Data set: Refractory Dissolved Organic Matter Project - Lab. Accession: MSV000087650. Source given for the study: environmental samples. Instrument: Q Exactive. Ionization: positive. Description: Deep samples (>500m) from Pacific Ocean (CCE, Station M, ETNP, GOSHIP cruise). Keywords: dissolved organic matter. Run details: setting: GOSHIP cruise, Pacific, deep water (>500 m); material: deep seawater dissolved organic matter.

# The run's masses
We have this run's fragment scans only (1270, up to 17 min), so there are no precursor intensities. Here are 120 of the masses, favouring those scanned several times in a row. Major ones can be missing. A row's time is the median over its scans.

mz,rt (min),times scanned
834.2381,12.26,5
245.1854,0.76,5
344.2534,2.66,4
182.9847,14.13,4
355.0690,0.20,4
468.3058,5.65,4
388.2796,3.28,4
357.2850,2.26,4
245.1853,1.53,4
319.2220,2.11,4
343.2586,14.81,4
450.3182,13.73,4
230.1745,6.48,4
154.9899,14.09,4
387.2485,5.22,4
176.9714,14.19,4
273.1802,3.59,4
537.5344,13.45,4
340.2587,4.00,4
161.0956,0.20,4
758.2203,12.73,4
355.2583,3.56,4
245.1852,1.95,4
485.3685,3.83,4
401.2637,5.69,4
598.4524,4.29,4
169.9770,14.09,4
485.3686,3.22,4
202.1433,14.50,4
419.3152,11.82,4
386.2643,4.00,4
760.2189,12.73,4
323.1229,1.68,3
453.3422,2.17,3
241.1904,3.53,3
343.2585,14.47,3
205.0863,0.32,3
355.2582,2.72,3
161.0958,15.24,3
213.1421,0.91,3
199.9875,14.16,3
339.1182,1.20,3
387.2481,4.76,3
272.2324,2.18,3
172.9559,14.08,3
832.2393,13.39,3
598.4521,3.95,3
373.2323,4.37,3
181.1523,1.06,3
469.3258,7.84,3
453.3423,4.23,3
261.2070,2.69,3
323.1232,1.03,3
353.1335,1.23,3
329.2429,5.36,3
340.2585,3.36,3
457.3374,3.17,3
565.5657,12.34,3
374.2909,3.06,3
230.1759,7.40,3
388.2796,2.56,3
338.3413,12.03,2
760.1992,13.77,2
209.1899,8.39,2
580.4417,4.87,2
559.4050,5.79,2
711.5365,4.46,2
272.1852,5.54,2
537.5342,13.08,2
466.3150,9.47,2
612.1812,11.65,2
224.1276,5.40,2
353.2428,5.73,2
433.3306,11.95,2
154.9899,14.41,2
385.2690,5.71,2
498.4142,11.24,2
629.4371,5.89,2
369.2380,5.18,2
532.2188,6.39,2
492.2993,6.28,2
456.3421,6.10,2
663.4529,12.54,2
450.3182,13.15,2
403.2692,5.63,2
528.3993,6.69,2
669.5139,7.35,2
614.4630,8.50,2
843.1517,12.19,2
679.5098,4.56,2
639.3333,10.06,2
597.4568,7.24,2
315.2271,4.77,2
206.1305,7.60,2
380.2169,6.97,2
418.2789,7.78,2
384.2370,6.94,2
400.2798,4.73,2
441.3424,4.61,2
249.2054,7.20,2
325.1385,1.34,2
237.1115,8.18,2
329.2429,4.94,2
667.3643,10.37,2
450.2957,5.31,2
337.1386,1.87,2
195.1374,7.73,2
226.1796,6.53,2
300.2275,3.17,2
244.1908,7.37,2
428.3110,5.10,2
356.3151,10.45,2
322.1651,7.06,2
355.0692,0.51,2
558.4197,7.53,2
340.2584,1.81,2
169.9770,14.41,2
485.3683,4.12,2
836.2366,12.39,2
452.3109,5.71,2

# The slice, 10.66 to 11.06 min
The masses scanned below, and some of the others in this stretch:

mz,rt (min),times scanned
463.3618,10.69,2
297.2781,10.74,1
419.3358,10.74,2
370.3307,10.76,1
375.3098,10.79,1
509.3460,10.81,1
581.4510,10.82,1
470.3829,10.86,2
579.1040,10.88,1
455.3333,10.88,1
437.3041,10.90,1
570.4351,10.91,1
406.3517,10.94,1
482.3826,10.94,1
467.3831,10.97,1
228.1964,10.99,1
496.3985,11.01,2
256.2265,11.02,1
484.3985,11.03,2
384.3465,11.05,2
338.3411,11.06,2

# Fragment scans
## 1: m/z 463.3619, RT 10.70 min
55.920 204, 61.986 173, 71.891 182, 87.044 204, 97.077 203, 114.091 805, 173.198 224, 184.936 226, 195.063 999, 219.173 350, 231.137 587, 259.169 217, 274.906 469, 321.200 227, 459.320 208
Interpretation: Ion formula probably C25H51O7+. A better scan would help confirm this.

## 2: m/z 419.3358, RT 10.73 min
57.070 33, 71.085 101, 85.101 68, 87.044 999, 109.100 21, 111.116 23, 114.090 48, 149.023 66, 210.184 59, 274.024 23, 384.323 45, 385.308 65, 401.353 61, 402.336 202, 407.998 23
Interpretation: C23H47O6+; most likely C23H46O6 as [M+H]+. No structure assigned. (p = 0.84).
Ranked candidates for C23H46O6 [M+H]+: 2-[2-[2-(2-tridecoxyethoxy)ethoxy]ethoxy]ethyl acetate, CCCCCCCCCCCCCOCCOCCOCCOCCOC(C)=O, p=0.26; CCCCOCCOCCOCCOCCCC(=O)OCCC(C)CC(C)(C)C, p=0.03; something else, p=0.71
Assigned peaks: 71.085 C5H11+; 85.101 C6H13+; 87.044 C4H7O2+

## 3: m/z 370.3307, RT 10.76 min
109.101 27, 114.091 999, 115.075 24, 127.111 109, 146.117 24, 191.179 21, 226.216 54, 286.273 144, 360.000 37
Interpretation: [M+H]+ of C22H43NO3; a weak lead is 6-(hexadecanoylamino)hexanoic acid, CCCCCCCCCCCCCCCC(=O)NCCCCCC(=O)O or something close to it. (p = 0.51). Likely class: Fatty Acyls.
Assigned peaks: 114.091 C6H12NO+; 127.111 C8H15O+; 226.216 C14H28NO+ (loss of C8H16O2); 286.273 C17H36NO2+ (loss of C5H8O)

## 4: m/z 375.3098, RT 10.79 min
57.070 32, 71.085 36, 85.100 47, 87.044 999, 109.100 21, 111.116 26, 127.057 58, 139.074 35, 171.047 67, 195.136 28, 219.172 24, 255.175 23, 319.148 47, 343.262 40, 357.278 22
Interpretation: C21H43O5+; most likely C21H42O5 as [M+H]+. No structure assigned. (p = 0.93).
Ranked candidates for C21H42O5 [M+H]+: 2-[2-(2-tridecoxyethoxy)ethoxy]ethyl acetate, CCCCCCCCCCCCCOCCOCCOCCOC(C)=O, p=0.28; nonyl 4-[2-(2-butoxyethoxy)ethoxy]butanoate, CCCCCCCCCOC(=O)CCCOCCOCCOCCCC, p=0.03; something else, p=0.69
Assigned peaks: 85.100 C6H13+; 87.044 C4H7O2+

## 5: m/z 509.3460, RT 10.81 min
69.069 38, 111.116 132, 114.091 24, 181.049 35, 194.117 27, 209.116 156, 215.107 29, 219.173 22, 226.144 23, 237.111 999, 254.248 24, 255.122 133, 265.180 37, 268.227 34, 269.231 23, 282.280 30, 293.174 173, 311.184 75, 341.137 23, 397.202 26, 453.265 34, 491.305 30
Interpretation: Ion formula probably C29H49O7+. (p = 0.54).
Assigned peaks: 111.116 C8H15+; 209.116 C12H17O3+; 237.111 C13H17O4+; 255.122 C13H19O5+; 293.174 C17H25O4+; 311.184 C17H27O5+ (loss of C12H22O2)

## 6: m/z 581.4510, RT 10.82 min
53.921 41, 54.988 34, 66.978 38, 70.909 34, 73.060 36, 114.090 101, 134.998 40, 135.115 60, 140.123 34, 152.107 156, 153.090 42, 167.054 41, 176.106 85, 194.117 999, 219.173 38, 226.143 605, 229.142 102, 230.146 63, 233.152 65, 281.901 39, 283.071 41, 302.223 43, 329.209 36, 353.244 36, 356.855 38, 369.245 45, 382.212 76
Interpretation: Ion formula probably C33H61N2O6+. (p = 0.54).
Assigned peaks: 114.090 C6H12NO+; 135.115 C10H15+; 152.107 C9H14NO+; 153.090 C9H13O2+; 167.054 C5H11O6+; 176.106 C11H14NO+; 194.117 C11H16NO2+; 226.143 C12H20NO3+; 229.142 C12H21O4+; 233.152 C15H21O2+

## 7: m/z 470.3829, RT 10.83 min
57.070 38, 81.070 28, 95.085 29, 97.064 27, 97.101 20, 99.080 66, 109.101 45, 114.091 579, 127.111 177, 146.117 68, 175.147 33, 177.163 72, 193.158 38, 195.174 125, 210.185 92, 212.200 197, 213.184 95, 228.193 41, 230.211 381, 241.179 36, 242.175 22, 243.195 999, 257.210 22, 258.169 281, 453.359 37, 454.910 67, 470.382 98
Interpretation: Ion formula probably C27H52NO5+. (p = 0.81).
Assigned peaks: 99.080 C6H11O+; 109.101 C8H13+; 114.091 C6H12NO+; 127.111 C8H15O+; 146.117 C7H16NO2+; 177.163 C13H21+; 195.174 C13H23O+; 210.185 C13H24NO+; 212.200 C13H26NO+; 213.184 C13H25O2+; 230.211 C13H28NO2+; 243.195 C14H27O3+; 258.169 C13H24NO4+; 470.382 C27H52NO5+ (precursor)

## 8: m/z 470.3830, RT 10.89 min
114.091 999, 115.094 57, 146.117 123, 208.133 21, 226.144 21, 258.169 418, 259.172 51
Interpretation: Ion formula probably C27H52NO5+. (p = 0.69).
Assigned peaks: 114.091 C6H12NO+; 146.117 C7H16NO2+; 258.169 C13H24NO4+

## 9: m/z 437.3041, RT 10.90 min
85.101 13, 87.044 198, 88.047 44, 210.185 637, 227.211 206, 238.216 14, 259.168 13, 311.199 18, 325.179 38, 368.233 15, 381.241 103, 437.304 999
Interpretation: Neutral losses: C4H8 to 381.241. Fragments with one fitting formula: 87.044 C4H7O2+.

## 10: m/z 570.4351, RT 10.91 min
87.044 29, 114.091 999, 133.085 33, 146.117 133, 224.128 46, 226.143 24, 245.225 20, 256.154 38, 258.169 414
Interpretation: Ion formula probably C32H60NO7+. (p = 0.89).
Assigned peaks: 114.091 C6H12NO+; 146.117 C7H16NO2+; 224.128 C12H18NO3+; 258.169 C13H24NO4+

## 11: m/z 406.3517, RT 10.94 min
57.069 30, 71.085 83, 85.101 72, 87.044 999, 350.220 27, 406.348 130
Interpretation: Ion formula C22H48NO5+; adduct and structure open. (p = 0.98).
Assigned peaks: 71.085 C5H11+; 85.101 C6H13+; 87.044 C4H7O2+; 406.348 C22H48NO5+ (precursor)

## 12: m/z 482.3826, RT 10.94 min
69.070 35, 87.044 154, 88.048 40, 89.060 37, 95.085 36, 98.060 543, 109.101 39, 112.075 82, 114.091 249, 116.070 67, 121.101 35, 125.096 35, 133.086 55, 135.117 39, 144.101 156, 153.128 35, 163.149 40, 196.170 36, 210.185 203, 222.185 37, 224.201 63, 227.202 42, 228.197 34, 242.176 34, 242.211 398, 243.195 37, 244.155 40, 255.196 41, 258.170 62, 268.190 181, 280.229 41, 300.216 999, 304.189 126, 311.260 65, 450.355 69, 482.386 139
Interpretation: Candidate ion formulas, none certain: C28H52NO5+ 0.85. Under C28H52NO5+: fragment formulas: 450.355 C27H48NO4+, 300.216 C16H30NO4+, 268.190 C15H26NO3+, 255.196 C15H27O3+, 242.211 C14H28NO2+, 210.185 C13H24NO+, 144.101 C7H14NO2+, 116.070 C5H10NO2+, 114.091 C6H12NO+, 112.075 C6H10NO+, 98.060 C5H8NO+, 87.044 C4H7O2+.

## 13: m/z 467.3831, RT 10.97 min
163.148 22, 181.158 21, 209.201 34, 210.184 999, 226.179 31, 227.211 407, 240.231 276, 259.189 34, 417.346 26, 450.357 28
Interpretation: Ion formula C27H51N2O4+; adduct and structure open. (p = 0.98).
Assigned peaks: 210.184 C13H24NO+; 227.211 C13H27N2O+; 240.231 C15H30NO+

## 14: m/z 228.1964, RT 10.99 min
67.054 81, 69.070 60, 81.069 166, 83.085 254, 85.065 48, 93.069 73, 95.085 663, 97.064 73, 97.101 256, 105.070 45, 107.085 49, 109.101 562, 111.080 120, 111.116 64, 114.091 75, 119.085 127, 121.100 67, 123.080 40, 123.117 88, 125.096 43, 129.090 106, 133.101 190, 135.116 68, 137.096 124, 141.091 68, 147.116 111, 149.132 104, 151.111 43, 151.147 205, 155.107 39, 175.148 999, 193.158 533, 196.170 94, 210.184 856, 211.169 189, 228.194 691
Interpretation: Ion formula C13H26NO2+; adduct and structure open. (p = 1.00). Likely class: Fatty Acyls.
Assigned peaks: 67.054 C5H7+ (loss of C8H19NO2); 69.070 C5H9+ (loss of C8H17NO2); 81.069 C6H9+ (loss of C7H17NO2); 83.085 C6H11+ (loss of C7H15NO2); 85.065 C5H9O+ (loss of C8H17NO); 93.069 C7H9+; 95.085 C7H11+ (loss of C6H15NO2); 97.064 C6H9O+ (loss of C7H17NO); 97.101 C7H13+ (loss of C6H13NO2); 105.070 C8H9+; 107.085 C8H11+; 109.101 C8H13+ (loss of C5H13NO2); 111.080 C7H11O+ (loss of C6H15NO); 111.116 C8H15+ (loss of C5H11NO2); 114.091 C6H12NO+ (loss of C7H14O); 119.085 C9H11+; 121.100 C9H13+; 123.080 C8H11O+; 123.117 C9H15+ (loss of C4H11NO2); 125.096 C8H13O+ (loss of C5H13NO); 129.090 C7H13O2+ (loss of C6H13N); 133.101 C10H13+; 135.116 C10H15+; 141.091 C8H13O2+ (loss of C5H13N); 147.116 C11H15+; 149.132 C11H17+; 151.111 C10H15O+; 151.147 C11H19+ (loss of C2H7NO2); 175.148 C13H19+ (loss of 2 H2O + NH3); 193.158 C13H21O+ (loss of H2O + NH3); 210.184 C13H24NO+ (loss of H2O); 211.169 C13H23O2+ (loss of NH3); 228.194 C13H26NO2+ (precursor)

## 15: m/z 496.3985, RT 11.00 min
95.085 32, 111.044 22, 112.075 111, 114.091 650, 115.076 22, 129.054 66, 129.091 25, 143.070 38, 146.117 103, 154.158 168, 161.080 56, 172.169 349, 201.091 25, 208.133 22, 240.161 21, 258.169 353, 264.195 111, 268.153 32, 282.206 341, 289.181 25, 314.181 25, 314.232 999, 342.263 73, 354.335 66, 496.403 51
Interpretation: Ion formula C29H54NO5+; adduct and structure open. (p = 0.97).
Assigned peaks: 112.075 C6H10NO+; 114.091 C6H12NO+; 129.054 C6H9O3+; 146.117 C7H16NO2+; 154.158 C10H20N+; 161.080 C7H13O4+; 172.169 C10H22NO+; 258.169 C13H24NO4+; 264.195 C16H26NO2+; 282.206 C16H28NO3+; 314.232 C17H32NO4+ (loss of C12H22O); 342.263 C19H36NO4+ (loss of C10H18O); 354.335 C22H44NO2+ (loss of C7H10O3); 496.403 C29H54NO5+ (precursor)

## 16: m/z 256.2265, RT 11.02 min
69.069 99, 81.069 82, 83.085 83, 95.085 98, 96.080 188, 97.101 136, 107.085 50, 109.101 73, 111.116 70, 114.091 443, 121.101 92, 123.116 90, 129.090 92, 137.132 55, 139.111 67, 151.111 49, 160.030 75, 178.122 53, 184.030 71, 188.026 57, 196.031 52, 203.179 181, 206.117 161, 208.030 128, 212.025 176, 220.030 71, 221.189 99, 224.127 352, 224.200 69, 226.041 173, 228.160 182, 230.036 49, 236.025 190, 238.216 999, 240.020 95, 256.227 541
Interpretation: Ion formula C15H30NO2+; adduct and structure open. (p = 0.97).
Assigned peaks: 69.069 C5H9+ (loss of C10H21NO2); 81.069 C6H9+ (loss of C9H21NO2); 83.085 C6H11+ (loss of C9H19NO2); 95.085 C7H11+ (loss of C8H19NO2); 96.080 C6H10N+ (loss of C9H20O2); 97.101 C7H13+ (loss of C8H17NO2); 107.085 C8H11+; 109.101 C8H13+ (loss of C7H17NO2); 111.116 C8H15+ (loss of C7H15NO2); 114.091 C6H12NO+ (loss of C9H18O); 121.101 C9H13+; 123.116 C9H15+ (loss of C6H15NO2); 129.090 C7H13O2+ (loss of C8H17N); 137.132 C10H17+ (loss of C5H13NO2); 139.111 C9H15O+ (loss of C6H15NO); 203.179 C15H23+ (loss of 2 H2O + NH3); 221.189 C15H25O+ (loss of H2O + NH3); 224.200 C14H26NO+ (loss of CH4O); 238.216 C15H28NO+ (loss of H2O); 256.227 C15H30NO2+ (precursor)

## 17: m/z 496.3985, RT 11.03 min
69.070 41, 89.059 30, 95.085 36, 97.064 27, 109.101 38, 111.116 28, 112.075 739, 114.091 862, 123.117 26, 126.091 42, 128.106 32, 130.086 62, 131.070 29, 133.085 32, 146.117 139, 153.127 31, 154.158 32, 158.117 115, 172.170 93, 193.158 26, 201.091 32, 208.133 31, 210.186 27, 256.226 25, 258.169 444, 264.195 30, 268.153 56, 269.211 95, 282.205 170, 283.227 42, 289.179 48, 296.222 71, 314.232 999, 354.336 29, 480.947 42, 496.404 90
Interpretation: C29H54NO5+; most likely C29H53NO5 as [M+H]+. No structure assigned. (p = 0.86).
Assigned peaks: 69.070 C5H9+; 112.075 C6H10NO+; 114.091 C6H12NO+; 126.091 C7H12NO+; 130.086 C6H12NO2+; 146.117 C7H16NO2+; 158.117 C8H16NO2+; 172.170 C10H22NO+; 258.169 C13H24NO4+; 268.153 C14H22NO4+; 282.205 C16H28NO3+; 314.232 C17H32NO4+ (loss of C12H22O)

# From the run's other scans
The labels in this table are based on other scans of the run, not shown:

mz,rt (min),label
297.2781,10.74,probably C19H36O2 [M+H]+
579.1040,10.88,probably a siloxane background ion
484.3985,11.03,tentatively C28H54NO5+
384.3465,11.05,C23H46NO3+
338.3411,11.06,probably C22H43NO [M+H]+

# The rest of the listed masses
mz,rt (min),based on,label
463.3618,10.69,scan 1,tentatively C25H51O7+
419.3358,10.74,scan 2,probably C23H46O6 [M+H]+
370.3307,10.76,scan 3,"tentatively 6-(hexadecanoylamino)hexanoic acid or an isomer, C22H43NO3 [M+H]+"
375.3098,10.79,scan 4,probably C21H42O5 [M+H]+
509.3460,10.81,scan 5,tentatively C29H49O7+
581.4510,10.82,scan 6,tentatively C33H61N2O6+
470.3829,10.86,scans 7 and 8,tentatively C27H52NO5+
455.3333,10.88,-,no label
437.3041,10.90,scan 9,no label
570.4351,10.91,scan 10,tentatively C32H60NO7+
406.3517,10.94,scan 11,C22H48NO5+
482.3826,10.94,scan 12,no label
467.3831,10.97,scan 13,C27H51N2O4+
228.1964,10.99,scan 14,C13H26NO2+
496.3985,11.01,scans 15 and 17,probably C29H53NO5 [M+H]+
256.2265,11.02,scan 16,C15H30NO2+